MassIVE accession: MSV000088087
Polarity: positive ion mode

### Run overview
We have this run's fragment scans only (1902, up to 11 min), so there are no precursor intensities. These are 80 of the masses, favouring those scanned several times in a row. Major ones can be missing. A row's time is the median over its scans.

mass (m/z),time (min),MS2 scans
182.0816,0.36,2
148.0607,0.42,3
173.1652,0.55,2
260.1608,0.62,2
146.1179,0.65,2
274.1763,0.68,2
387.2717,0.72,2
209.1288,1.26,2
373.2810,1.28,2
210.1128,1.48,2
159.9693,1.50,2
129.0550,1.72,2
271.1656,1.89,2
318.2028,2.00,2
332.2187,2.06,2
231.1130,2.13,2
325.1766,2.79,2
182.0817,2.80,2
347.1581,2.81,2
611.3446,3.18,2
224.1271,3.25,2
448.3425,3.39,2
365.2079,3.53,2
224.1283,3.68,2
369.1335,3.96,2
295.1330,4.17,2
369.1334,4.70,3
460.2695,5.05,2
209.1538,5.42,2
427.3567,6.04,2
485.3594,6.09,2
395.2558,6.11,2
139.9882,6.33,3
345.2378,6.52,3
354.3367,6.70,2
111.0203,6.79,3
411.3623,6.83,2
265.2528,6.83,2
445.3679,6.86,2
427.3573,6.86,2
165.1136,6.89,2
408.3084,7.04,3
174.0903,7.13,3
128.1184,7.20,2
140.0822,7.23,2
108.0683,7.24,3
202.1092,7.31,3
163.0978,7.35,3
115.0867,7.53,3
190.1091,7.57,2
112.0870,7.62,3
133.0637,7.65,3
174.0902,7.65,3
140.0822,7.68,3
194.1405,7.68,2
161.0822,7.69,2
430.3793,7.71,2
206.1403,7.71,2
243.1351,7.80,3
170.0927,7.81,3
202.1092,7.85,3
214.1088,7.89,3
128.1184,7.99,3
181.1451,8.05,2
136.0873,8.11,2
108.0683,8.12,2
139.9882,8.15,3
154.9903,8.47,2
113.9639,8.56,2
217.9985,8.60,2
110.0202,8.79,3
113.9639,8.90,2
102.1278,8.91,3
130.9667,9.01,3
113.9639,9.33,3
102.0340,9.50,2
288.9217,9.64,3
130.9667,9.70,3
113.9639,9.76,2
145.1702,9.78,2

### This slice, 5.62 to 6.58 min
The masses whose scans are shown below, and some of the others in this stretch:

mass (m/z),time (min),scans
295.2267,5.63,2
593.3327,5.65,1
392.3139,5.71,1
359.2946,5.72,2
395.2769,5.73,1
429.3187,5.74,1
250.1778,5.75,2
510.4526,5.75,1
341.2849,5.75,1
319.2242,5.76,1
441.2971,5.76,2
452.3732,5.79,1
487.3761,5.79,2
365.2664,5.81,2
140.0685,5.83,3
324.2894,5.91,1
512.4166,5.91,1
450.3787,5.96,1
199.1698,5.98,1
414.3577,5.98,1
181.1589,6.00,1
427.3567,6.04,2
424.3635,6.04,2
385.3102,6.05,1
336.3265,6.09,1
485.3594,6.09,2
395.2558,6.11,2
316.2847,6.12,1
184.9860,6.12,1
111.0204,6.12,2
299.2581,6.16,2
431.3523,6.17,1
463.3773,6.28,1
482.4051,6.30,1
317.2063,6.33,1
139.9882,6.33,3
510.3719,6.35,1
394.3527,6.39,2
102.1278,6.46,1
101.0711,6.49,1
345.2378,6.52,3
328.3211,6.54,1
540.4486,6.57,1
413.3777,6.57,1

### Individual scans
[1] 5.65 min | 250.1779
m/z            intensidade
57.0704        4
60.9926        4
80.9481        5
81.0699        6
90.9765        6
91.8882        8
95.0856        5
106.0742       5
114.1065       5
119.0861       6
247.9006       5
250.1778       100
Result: The ion is C13H25NNaO2+. This ion alone may not settle the call.

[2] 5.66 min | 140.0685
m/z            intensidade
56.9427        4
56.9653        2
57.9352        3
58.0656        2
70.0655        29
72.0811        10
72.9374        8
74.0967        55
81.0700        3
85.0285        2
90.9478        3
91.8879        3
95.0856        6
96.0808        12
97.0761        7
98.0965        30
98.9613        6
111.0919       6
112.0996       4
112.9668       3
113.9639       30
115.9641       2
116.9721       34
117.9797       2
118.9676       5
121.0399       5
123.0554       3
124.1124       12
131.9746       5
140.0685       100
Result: Low-mass fragments fit 72.0811 C4H10N+, 70.0655 C4H8N+. Possible markers: 70.0655 (proline immonium).

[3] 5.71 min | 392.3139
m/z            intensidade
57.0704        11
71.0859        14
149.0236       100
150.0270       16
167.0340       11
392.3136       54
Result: The ion is C22H43NNaO3+. This ion alone may not settle the call.

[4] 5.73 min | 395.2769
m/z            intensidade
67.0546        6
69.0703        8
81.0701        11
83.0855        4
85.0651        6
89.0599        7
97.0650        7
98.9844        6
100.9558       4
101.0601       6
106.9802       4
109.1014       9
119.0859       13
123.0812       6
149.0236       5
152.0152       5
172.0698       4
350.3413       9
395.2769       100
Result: Likely the lipid MG 18:1;O (C21H40O5, [M+Na]+). This ion alone may not settle the call. Estimated probability 0.79.
Peaks:
  m/z 395.2769 C21H40NaO5+ precursor
  m/z 123.0812 C8H11O+
  m/z 119.0859 C9H11+
  m/z 109.1014 C8H13+
  m/z 101.0601 C5H9O2+
  m/z 97.0650 C6H9O+
  m/z 85.0651 C5H9O+
  m/z 83.0855 C6H11+
  m/z 81.0701 C6H9+
  m/z 69.0703 C5H9+
  m/z 67.0546 C5H7+

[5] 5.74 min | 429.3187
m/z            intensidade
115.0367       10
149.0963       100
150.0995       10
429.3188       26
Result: Likely formula C22H46O6 ([M+Na]+, ion C22H46NaO6+). Estimated probability 0.72.
Peaks:
  m/z 429.3188 C22H46NaO6+ precursor
  m/z 149.0963 C10H13O+
  m/z 115.0367 C3H8NaO3+

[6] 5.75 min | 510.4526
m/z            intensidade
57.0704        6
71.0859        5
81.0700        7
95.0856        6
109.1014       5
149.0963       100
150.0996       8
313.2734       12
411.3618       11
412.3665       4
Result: Tentative formulas, best first: C31H60NO4+ 0.81. Assuming C31H60NO4+: fragments: 411.3618 C29H47O+, 313.2734 C19H37O3+, 149.0963 C10H13O+, 109.1014 C8H13+, 95.0856 C7H11+, 81.0700 C6H9+, 71.0859 C5H11+, 57.0704 C4H9+.

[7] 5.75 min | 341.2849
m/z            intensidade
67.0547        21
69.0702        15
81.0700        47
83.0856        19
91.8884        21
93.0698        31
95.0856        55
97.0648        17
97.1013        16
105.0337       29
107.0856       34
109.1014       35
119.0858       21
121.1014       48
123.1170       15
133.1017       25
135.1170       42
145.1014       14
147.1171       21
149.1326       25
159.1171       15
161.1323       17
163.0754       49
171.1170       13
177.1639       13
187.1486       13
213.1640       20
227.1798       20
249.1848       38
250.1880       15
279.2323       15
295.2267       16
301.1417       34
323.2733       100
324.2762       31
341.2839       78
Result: Tentative composition C24H37O+. Estimated probability 0.74.
Peaks:
  m/z 341.2839 C24H37O+ precursor
  m/z 323.2733 C24H35+
  m/z 227.1798 C17H23+
  m/z 213.1640 C16H21+
  m/z 187.1486 C14H19+
  m/z 177.1639 C13H21+
  m/z 171.1170 C13H15+
  m/z 161.1323 C12H17+
  m/z 159.1171 C12H15+
  m/z 149.1326 C11H17+
  m/z 147.1171 C11H15+
  m/z 145.1014 C11H13+
  m/z 135.1170 C10H15+
  m/z 133.1017 C10H13+
  m/z 123.1170 C9H15+
  m/z 121.1014 C9H13+
  m/z 119.0858 C9H11+
  m/z 109.1014 C8H13+
  m/z 107.0856 C8H11+
  m/z 105.0337 C7H5O+
  m/z 97.1013 C7H13+
  m/z 97.0648 C6H9O+
  m/z 95.0856 C7H11+
  m/z 93.0698 C7H9+
  m/z 83.0856 C6H11+
  m/z 81.0700 C6H9+
  m/z 69.0702 C5H9+
  m/z 67.0547 C5H7+

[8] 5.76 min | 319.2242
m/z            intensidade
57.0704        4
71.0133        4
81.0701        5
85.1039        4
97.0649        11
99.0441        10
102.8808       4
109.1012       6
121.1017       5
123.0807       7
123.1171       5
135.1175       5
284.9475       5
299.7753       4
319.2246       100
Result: Likely formula C18H32O3 ([M+Na]+, ion C18H32NaO3+). This ion alone may not settle the call. Estimated probability 0.72.
Peaks:
  m/z 319.2246 C18H32NaO3+ precursor
  m/z 135.1175 C10H15+
  m/z 123.1171 C9H15+
  m/z 123.0807 C8H11O+
  m/z 121.1017 C9H13+
  m/z 109.1012 C8H13+
  m/z 99.0441 C5H7O2+
  m/z 97.0649 C6H9O+
  m/z 81.0701 C6H9+
  m/z 71.0133 C3H3O2+
  m/z 57.0704 C4H9+

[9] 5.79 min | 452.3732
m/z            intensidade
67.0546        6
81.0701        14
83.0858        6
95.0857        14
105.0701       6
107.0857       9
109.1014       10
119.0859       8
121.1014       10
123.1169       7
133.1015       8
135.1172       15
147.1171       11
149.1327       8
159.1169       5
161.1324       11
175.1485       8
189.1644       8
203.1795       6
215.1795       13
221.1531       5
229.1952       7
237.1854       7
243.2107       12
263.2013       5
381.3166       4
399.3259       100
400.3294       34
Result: Likely formula C27H46O4 ([M+NH4]+, ion C27H50NO4+). Estimated probability 0.92.
Peaks:
  m/z 399.3259 C27H43O2+
  m/z 381.3166 C27H41O+
  m/z 263.2013 C17H27O2+
  m/z 243.2107 C18H27+
  m/z 237.1854 C15H25O2+
  m/z 229.1952 C17H25+
  m/z 221.1531 C14H21O2+
  m/z 215.1795 C16H23+
  m/z 203.1795 C15H23+
  m/z 189.1644 C14H21+
  m/z 175.1485 C13H19+
  m/z 161.1324 C12H17+
  m/z 159.1169 C12H15+
  m/z 149.1327 C11H17+
  m/z 147.1171 C11H15+
  m/z 135.1172 C10H15+
  m/z 133.1015 C10H13+
  m/z 123.1169 C9H15+
  m/z 121.1014 C9H13+
  m/z 119.0859 C9H11+
  m/z 109.1014 C8H13+
  m/z 107.0857 C8H11+
  m/z 105.0701 C8H9+
  m/z 95.0857 C7H11+
  m/z 83.0858 C6H11+
  m/z 81.0701 C6H9+
  m/z 67.0546 C5H7+
Ranked candidates for C27H46O4 [M+NH4]+:
  3beta,7beta-Dihydroxy-5beta-cholestan-26-oic acid, CC(CCCC(C)C1CCC2C3C(O)CC4CC(O)CCC4(C)C3CCC12C)C(=O)O, p=0.29
  3beta,12alpha-Dihydroxy-5beta-cholestan-26-oic acid, CC(CCCC(C)C1CCC2C3CCC4CC(O)CCC4(C)C3CC(O)C12C)C(=O)O, p=0.10
  not listed, p=0.61

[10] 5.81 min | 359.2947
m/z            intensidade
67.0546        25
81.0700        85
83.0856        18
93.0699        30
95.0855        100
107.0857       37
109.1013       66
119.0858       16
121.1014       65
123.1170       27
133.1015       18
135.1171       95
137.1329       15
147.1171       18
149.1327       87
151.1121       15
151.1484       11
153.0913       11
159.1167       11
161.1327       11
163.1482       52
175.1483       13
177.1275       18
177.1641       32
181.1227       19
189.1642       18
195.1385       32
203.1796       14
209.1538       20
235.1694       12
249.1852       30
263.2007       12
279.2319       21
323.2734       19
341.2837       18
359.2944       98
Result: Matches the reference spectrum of Lithocholic acid. Formula C24H40O3, ion [M+H-H2O]+, structure C12(C)CCC3C(CCC4CC(O)CCC43C)C1CCC2C(C)CCC(=O)O.
Peaks:
  m/z 359.2944 C24H39O2+ precursor
  m/z 341.2837 C24H37O+
  m/z 323.2734 C24H35+
  m/z 263.2007 C17H27O2+
  m/z 249.1852 C16H25O2+
  m/z 235.1694 C15H23O2+
  m/z 209.1538 C13H21O2+
  m/z 203.1796 C15H23+
  m/z 195.1385 C12H19O2+
  m/z 189.1642 C14H21+
  m/z 181.1227 C11H17O2+
  m/z 177.1641 C13H21+
  m/z 177.1275 C12H17O+
  m/z 175.1483 C13H19+
  m/z 163.1482 C12H19+
  m/z 161.1327 C12H17+
  m/z 159.1167 C12H15+
  m/z 153.0913 C9H13O2+
  m/z 151.1484 C11H19+
  m/z 151.1121 C10H15O+
  m/z 149.1327 C11H17+
  m/z 147.1171 C11H15+
  m/z 137.1329 C10H17+
  m/z 135.1171 C10H15+
  m/z 133.1015 C10H13+
  m/z 123.1170 C9H15+
  m/z 121.1014 C9H13+
  m/z 119.0858 C9H11+
  m/z 109.1013 C8H13+
  m/z 107.0857 C8H11+
  m/z 95.0855 C7H11+
  m/z 93.0699 C7H9+
  m/z 83.0856 C6H11+
  m/z 81.0700 C6H9+
  m/z 67.0546 C5H7+

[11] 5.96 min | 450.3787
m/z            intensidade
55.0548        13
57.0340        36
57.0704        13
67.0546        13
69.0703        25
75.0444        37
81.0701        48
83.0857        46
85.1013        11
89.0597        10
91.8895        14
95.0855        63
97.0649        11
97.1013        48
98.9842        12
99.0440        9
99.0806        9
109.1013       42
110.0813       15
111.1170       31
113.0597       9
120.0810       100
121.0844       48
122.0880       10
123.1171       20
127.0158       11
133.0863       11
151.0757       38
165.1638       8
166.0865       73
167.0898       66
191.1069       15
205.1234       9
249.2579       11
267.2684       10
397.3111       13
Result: The ion is C24H52NO6+. A better scan would help confirm this. Estimated probability 0.95.
Peaks:
  m/z 205.1234 C13H17O2+
  m/z 191.1069 C12H15O2+
  m/z 166.0865 C9H12NO2+
  m/z 165.1638 C12H21+
  m/z 151.0757 C9H11O2+
  m/z 123.1171 C9H15+
  m/z 113.0597 C6H9O2+
  m/z 111.1170 C8H15+
  m/z 109.1013 C8H13+
  m/z 99.0806 C6H11O+
  m/z 99.0440 C5H7O2+
  m/z 97.1013 C7H13+
  m/z 97.0649 C6H9O+
  m/z 95.0855 C7H11+
  m/z 85.1013 C6H13+
  m/z 83.0857 C6H11+
  m/z 81.0701 C6H9+
  m/z 75.0444 C3H7O2+
  m/z 69.0703 C5H9+
  m/z 67.0546 C5H7+
  m/z 57.0704 C4H9+
  m/z 57.0340 C3H5O+
  m/z 55.0548 C4H7+

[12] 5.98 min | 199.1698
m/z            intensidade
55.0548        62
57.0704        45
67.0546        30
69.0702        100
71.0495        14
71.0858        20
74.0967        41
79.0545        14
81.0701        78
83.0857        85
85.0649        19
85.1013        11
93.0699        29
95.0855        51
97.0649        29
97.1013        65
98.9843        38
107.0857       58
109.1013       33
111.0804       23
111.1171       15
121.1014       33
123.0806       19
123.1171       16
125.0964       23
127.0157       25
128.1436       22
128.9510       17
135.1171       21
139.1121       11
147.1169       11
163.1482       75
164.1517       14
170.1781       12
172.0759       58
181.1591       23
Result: Likely formula C12H22O2 ([M+H]+, ion C12H23O2+). Estimated probability 0.72.
Peaks:
  m/z 181.1591 C12H21O+
  m/z 163.1482 C12H19+
  m/z 147.1169 C11H15+
  m/z 139.1121 C9H15O+
  m/z 135.1171 C10H15+
  m/z 125.0964 C8H13O+
  m/z 123.1171 C9H15+
  m/z 121.1014 C9H13+
  m/z 111.1171 C8H15+
  m/z 111.0804 C7H11O+
  m/z 109.1013 C8H13+
  m/z 107.0857 C8H11+
  m/z 97.1013 C7H13+
  m/z 97.0649 C6H9O+
  m/z 95.0855 C7H11+
  m/z 93.0699 C7H9+
  m/z 85.1013 C6H13+
  m/z 85.0649 C5H9O+
  m/z 83.0857 C6H11+
  m/z 81.0701 C6H9+
  m/z 79.0545 C6H7+
  m/z 71.0858 C5H11+
  m/z 71.0495 C4H7O+
  m/z 69.0702 C5H9+
  m/z 67.0546 C5H7+
  m/z 57.0704 C4H9+
  m/z 55.0548 C4H7+

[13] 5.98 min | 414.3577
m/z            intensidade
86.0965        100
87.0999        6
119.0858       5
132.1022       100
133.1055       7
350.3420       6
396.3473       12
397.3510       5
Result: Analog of 3-hydroxyhexadecanoyl leucine (CCCCCCCCCCCCCC(O)CC(=O)NC(CC(C)C)C(=O)O); mass difference +28.0313, +C2H4. That gives C24H47NO4 ([M+H]+). Most simply C2H4 more (chain two carbons longer, or two methyls), position undetermined.
Peaks:
  m/z 396.3473 C24H46NO3+
  m/z 350.3420 C23H44NO+
  m/z 132.1022 C6H14NO2+
  m/z 86.0965 C5H12N+

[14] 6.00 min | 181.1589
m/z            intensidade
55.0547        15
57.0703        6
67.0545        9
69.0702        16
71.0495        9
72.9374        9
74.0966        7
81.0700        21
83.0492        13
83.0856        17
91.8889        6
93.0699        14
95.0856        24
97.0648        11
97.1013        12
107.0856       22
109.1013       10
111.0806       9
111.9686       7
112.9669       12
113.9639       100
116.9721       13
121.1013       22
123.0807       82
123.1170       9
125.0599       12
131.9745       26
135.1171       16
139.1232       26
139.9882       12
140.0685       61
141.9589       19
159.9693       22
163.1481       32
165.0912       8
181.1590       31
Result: Appears at about the same time as scan 12, and the two masses fit one molecule, C12H22O2, as [M+H]+ there and [M+H-H2O]+ here. So this ion is probably C12H21O+.
Peaks:
  m/z 181.1590 C12H21O+ precursor
  m/z 163.1481 C12H19+
  m/z 135.1171 C10H15+
  m/z 123.1170 C9H15+
  m/z 123.0807 C8H11O+
  m/z 121.1013 C9H13+
  m/z 111.0806 C7H11O+
  m/z 109.1013 C8H13+
  m/z 107.0856 C8H11+
  m/z 97.1013 C7H13+
  m/z 97.0648 C6H9O+
  m/z 95.0856 C7H11+
  m/z 93.0699 C7H9+
  m/z 83.0856 C6H11+
  m/z 83.0492 C5H7O+
  m/z 81.0700 C6H9+
  m/z 71.0495 C4H7O+
  m/z 69.0702 C5H9+
  m/z 67.0545 C5H7+
  m/z 57.0703 C4H9+
  m/z 55.0547 C4H7+

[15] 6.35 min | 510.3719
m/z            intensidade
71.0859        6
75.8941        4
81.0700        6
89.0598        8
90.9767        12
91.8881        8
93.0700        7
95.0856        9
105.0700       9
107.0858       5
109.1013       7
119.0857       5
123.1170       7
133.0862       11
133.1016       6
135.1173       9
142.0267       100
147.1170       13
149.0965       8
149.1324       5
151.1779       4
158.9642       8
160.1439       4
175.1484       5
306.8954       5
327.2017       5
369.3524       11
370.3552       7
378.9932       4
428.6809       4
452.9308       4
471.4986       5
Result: Tentatively CC(C)CCCC(C)C1CCC2C3CC=C4CC(OP(=O)(O)OCCN)CCC4(C)C3CCC12C or a related isomer (C29H52NO4P, [M+H]+). Estimated probability 0.63.
Peaks:
  m/z 369.3524 C27H45+
  m/z 175.1484 C13H19+
  m/z 149.1324 C11H17+
  m/z 149.0965 C10H13O+
  m/z 147.1170 C11H15+
  m/z 142.0267 C2H9NO4P+
  m/z 135.1173 C10H15+
  m/z 133.1016 C10H13+
  m/z 123.1170 C9H15+
  m/z 119.0857 C9H11+
  m/z 109.1013 C8H13+
  m/z 107.0858 C8H11+
  m/z 105.0700 C8H9+
  m/z 95.0856 C7H11+
  m/z 93.0700 C7H9+
  m/z 81.0700 C6H9+
  m/z 71.0859 C5H11+

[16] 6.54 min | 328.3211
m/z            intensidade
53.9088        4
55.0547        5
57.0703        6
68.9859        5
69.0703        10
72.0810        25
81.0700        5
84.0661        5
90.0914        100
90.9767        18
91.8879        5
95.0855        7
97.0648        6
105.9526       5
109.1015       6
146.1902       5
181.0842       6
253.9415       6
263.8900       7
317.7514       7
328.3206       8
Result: Likely formula C20H41NO2 ([M+H]+, ion C20H42NO2+). Estimated probability 0.95.
Peaks:
  m/z 328.3206 C20H42NO2+ precursor
  m/z 109.1015 C8H13+
  m/z 97.0648 C6H9O+
  m/z 95.0855 C7H11+
  m/z 90.0914 C4H12NO+
  m/z 81.0700 C6H9+
  m/z 72.0810 C4H10N+
  m/z 69.0703 C5H9+
  m/z 57.0703 C4H9+
  m/z 55.0547 C4H7+

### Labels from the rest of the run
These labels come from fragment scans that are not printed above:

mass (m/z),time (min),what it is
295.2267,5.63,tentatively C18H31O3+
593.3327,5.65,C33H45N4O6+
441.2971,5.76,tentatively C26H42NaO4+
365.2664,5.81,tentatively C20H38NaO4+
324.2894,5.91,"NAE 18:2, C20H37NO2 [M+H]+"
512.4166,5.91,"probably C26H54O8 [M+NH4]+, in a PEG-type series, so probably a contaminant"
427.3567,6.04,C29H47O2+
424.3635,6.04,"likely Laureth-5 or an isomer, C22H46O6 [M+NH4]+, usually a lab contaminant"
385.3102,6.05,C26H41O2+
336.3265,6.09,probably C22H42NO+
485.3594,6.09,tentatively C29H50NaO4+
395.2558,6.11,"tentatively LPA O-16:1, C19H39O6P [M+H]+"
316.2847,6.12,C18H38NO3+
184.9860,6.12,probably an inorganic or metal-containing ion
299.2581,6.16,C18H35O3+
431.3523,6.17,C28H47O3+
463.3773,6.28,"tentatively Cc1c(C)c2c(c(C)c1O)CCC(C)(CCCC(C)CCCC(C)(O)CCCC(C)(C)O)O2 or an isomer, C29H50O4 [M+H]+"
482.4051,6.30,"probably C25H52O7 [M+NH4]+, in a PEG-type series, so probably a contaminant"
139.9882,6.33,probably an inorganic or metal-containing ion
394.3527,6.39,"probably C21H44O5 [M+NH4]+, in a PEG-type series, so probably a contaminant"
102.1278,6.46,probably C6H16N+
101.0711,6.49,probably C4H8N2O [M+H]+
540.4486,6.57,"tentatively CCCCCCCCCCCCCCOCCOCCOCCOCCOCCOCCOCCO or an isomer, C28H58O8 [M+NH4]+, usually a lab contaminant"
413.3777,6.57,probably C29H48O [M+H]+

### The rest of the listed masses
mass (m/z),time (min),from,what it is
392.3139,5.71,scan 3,probably C22H43NNaO3+
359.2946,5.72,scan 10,"putatively Lithocholic acid, C24H40O3 [M+H-H2O]+"
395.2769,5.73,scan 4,"likely MG 18:1;O, C21H40O5 [M+Na]+"
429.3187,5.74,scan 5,probably C22H46O6 [M+Na]+
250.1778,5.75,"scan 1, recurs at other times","probably C13H25NNaO2+ (perhaps background, or a peak's tail)"
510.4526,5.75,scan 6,unknown
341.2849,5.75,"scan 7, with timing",probably [M+H-2H2O]+ of the molecule that gives 359.2946 (putatively Lithocholic acid)
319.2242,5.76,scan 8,probably C18H32O3 [M+Na]+
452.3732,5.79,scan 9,probably C27H46O4 [M+NH4]+
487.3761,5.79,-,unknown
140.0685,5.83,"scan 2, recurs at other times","unknown (perhaps background, or a peak's tail)"
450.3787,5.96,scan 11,probably C24H52NO6+
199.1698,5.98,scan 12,probably C12H22O2 [M+H]+
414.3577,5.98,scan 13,probably C24H47NO4 [M+H]+
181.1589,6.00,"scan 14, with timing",probably [M+H-H2O]+ of the molecule that gives 199.1698 (C12H22O2)
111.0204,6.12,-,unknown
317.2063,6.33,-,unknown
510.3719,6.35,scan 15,"tentatively CC(C)CCCC(C)C1CCC2C3CC=C4CC(OP(=O)(O)OCCN)CCC4(C)C3CCC12C or an isomer, C29H52NO4P [M+H]+"
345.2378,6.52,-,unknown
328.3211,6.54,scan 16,probably C20H41NO2 [M+H]+

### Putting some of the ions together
- At 5.72 min, 2 masses probably come from one molecule, putatively Lithocholic acid (C24H40O3): 359.2946 [M+H-H2O]+ and 341.2849 [M+H-2H2O]+.
- At 5.98 min, 2 masses probably come from one molecule, C12H22O2: 199.1698 [M+H]+ and 181.1589 [M+H-H2O]+.